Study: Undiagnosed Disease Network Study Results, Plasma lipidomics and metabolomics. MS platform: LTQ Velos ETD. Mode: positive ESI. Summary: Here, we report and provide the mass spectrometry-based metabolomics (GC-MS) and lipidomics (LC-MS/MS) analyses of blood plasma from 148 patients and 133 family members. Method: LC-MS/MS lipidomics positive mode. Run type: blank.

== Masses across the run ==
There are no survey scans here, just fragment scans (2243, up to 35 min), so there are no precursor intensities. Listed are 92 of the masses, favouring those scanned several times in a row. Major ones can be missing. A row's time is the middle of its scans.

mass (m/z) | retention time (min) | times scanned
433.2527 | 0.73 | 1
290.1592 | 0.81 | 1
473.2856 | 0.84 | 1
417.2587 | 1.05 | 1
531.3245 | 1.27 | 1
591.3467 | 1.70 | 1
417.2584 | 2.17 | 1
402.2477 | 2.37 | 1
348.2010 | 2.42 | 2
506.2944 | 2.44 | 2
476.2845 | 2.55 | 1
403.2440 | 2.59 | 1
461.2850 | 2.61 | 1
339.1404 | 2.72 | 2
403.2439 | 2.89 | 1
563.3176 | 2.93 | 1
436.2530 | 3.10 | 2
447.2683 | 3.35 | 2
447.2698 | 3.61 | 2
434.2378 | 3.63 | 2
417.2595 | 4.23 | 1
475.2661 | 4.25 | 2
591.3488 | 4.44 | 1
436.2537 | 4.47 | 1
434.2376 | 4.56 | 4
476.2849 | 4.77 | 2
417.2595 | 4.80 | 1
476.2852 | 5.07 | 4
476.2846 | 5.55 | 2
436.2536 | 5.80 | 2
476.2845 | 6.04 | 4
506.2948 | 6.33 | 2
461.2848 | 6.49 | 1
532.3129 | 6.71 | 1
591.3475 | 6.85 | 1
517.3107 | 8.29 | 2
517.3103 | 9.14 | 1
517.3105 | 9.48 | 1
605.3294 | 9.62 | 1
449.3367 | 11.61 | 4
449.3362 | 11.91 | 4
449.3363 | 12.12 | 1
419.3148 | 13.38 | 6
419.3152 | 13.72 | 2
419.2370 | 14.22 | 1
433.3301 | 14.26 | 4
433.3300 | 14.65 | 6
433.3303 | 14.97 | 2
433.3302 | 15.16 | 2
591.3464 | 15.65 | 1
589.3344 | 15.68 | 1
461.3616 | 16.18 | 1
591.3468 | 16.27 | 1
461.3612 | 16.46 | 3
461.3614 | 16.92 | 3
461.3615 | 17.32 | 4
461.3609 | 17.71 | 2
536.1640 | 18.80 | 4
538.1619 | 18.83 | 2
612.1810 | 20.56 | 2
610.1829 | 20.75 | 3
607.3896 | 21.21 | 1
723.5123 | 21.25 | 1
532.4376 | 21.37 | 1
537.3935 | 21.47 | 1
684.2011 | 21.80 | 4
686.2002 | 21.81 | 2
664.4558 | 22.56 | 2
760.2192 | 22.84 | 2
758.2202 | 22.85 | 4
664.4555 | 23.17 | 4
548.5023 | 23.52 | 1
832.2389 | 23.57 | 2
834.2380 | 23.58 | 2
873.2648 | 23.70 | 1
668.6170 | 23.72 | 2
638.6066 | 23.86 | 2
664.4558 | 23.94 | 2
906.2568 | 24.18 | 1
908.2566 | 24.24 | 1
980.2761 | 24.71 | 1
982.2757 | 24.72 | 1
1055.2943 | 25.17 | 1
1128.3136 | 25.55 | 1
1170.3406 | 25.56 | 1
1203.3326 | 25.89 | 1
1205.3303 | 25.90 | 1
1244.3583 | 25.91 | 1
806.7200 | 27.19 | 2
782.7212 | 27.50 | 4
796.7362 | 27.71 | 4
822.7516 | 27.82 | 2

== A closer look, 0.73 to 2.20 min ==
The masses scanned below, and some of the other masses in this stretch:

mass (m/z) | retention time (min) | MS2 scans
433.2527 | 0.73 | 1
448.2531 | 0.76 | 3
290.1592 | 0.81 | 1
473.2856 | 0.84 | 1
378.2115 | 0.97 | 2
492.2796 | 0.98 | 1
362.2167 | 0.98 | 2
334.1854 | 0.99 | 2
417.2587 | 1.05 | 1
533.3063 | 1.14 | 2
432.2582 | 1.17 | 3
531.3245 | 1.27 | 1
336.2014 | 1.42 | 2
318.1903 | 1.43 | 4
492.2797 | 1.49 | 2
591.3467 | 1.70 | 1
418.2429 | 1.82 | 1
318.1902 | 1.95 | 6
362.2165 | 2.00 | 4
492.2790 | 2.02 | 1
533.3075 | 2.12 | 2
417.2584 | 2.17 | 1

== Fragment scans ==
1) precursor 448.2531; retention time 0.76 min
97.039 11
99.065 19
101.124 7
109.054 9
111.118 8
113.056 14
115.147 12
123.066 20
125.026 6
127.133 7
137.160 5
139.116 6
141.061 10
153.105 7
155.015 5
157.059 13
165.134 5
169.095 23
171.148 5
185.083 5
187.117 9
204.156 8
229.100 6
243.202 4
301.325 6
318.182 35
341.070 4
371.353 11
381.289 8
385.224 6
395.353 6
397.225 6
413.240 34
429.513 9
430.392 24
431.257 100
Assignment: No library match. Formula: undetermined. By mass alone: 115.147 C8H19+, 111.118 C8H15+.

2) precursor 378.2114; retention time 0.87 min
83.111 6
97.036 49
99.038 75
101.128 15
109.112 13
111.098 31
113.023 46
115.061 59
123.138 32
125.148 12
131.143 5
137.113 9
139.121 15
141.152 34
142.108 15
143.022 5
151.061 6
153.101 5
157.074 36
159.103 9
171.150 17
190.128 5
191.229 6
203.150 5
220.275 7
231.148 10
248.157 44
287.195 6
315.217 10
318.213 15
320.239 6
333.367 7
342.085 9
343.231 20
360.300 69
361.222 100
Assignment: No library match. Formula: undetermined. By mass alone: 142.108 C5H12N5+, 131.143 C8H19O+, 113.023 C5H5O3+.

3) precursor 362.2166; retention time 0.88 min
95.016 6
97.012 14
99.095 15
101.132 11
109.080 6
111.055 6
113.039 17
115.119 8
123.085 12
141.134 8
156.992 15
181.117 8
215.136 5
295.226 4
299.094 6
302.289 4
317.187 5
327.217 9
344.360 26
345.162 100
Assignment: Composition C17H32NO7+; not identified further. A better scan would help confirm this. Some main peaks are unassigned, so the spectrum may be mixed.

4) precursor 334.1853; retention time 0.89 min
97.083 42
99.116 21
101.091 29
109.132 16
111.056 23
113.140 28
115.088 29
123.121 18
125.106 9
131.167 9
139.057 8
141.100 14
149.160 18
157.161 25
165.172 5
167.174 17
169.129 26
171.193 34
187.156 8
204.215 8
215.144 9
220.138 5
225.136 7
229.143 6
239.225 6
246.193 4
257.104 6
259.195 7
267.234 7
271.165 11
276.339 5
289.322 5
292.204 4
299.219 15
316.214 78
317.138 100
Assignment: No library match. Formula: undetermined. By mass alone: 111.056 C5H7N2O+, 99.116 C7H15+.

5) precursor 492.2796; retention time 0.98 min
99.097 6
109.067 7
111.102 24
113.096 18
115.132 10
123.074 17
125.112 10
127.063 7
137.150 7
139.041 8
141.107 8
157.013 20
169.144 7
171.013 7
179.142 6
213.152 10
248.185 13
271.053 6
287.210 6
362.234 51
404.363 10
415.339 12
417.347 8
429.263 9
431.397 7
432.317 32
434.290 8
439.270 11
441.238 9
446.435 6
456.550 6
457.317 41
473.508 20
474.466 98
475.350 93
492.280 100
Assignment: Tentative composition C23H42NO10+. A better scan would help confirm this.

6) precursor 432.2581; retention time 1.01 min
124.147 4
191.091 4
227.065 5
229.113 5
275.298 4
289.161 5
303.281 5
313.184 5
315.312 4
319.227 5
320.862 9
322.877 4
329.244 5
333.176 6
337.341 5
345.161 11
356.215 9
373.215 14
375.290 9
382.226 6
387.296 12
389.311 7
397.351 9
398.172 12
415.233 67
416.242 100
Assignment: Tentative composition C22H34N5O4+. A better scan would help confirm this.

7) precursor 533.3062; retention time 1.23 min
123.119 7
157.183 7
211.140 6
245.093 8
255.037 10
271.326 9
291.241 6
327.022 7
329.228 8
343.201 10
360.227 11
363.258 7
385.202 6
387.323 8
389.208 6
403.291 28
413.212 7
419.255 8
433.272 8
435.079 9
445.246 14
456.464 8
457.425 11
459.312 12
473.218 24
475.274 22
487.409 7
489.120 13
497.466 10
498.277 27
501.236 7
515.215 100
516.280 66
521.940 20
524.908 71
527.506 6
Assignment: Tentative composition C28H46NaO8+. A better scan would help confirm this.

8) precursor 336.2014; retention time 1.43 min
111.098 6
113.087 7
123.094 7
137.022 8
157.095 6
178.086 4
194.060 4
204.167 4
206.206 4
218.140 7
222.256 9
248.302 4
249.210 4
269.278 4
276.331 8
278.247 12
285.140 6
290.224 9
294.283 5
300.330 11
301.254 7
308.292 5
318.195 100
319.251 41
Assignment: Tentative composition C15H30NO7+. This ion alone may not settle the call.

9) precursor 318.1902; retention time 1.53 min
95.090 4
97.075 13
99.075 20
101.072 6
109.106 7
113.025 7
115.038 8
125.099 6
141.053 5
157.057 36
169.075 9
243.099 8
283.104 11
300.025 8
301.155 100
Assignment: Composition C15H28NO6+; not identified further. A better scan would help confirm this. Some main peaks are unassigned, so the spectrum may be mixed.

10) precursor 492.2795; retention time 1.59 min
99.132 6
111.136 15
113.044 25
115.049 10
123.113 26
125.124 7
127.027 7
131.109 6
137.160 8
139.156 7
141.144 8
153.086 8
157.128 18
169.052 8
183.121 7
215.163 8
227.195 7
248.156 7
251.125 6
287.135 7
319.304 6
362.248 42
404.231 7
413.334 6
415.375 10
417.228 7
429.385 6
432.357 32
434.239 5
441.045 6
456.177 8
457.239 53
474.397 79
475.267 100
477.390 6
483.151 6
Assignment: Composition C23H42NO10+; not identified further. A better scan would help confirm this.

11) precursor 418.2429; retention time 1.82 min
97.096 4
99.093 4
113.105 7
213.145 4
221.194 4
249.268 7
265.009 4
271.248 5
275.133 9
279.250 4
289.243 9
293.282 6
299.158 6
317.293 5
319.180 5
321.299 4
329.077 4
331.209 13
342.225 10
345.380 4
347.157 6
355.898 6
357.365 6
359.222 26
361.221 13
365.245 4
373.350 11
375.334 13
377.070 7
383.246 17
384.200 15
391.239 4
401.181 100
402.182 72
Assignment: Tentative composition C20H36NO8+. A better scan would help confirm this. Some main peaks are unassigned, so the spectrum may be mixed.

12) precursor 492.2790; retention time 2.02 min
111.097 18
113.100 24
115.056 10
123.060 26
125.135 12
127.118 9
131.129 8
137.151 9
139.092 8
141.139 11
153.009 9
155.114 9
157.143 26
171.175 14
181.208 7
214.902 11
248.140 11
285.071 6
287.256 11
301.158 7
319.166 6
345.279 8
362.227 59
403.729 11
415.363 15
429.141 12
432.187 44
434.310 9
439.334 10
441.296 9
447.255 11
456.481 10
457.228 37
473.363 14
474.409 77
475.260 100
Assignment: Composition C23H42NO10+; not identified further. A better scan would help confirm this.

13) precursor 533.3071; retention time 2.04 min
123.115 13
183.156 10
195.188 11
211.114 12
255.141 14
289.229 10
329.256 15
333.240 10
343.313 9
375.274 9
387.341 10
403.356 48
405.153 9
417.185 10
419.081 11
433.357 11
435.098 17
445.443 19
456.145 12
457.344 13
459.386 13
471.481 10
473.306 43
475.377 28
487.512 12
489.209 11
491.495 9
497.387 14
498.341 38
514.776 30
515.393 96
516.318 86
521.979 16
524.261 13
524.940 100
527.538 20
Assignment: Tentative composition C28H46NaO8+. A better scan would help confirm this. Some main peaks are unassigned, so the spectrum may be mixed.

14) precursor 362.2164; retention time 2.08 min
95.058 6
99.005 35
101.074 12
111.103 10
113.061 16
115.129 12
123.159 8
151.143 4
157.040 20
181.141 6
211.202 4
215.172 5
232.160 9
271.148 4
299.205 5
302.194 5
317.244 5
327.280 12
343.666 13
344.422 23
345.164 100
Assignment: Composition C17H32NO7+; not identified further. A better scan would help confirm this. Some main peaks are unassigned, so the spectrum may be mixed.

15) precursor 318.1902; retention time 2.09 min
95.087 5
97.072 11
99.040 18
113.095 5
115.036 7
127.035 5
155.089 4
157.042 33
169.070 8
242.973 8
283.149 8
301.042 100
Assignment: Composition C15H28NO6+; not identified further. A better scan would help confirm this. Some main peaks are unassigned, so the spectrum may be mixed.

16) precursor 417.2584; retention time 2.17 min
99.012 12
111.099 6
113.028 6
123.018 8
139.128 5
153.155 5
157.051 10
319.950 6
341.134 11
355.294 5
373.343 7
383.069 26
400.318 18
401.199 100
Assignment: Tentative composition C21H38FN2O3S+. A better scan would help confirm this. Some main peaks are unassigned, so the spectrum may be mixed.

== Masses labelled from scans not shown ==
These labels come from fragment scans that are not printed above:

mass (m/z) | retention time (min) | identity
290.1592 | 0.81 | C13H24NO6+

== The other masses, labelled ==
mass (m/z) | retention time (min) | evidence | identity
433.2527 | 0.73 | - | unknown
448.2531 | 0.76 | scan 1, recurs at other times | unknown (perhaps background, or a peak's tail)
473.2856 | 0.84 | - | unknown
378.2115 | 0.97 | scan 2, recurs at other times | unknown (perhaps background, or a peak's tail)
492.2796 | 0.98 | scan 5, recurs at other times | tentatively C23H42NO10+ (perhaps background, or a peak's tail)
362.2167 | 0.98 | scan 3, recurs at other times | probably C17H32NO7+ (the spectrum may be mixed) (perhaps background, or a peak's tail)
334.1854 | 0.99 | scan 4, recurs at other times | unknown (perhaps background, or a peak's tail)
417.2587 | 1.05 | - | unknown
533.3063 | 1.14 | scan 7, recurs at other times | tentatively C28H46NaO8+ (perhaps background, or a peak's tail)
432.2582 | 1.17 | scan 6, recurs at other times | tentatively C22H34N5O4+ (perhaps background, or a peak's tail)
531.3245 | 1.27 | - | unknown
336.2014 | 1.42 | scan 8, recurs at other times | tentatively C15H30NO7+ (perhaps background, or a peak's tail)
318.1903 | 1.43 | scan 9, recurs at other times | probably C15H28NO6+ (the spectrum may be mixed) (perhaps background, or a peak's tail)
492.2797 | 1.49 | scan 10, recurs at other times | probably C23H42NO10+ (perhaps background, or a peak's tail)
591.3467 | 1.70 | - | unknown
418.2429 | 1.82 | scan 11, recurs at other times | tentatively C20H36NO8+ (the spectrum may be mixed) (perhaps background, or a peak's tail)
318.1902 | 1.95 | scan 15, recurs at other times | probably C15H28NO6+ (the spectrum may be mixed) (perhaps background, or a peak's tail)
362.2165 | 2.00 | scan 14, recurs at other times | probably C17H32NO7+ (the spectrum may be mixed) (perhaps background, or a peak's tail)
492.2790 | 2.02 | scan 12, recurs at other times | probably C23H42NO10+ (perhaps background, or a peak's tail)
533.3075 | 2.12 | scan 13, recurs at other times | tentatively C28H46NaO8+ (the spectrum may be mixed) (perhaps background, or a peak's tail)
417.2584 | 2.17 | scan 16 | tentatively C21H38FN2O3S+ (the spectrum may be mixed)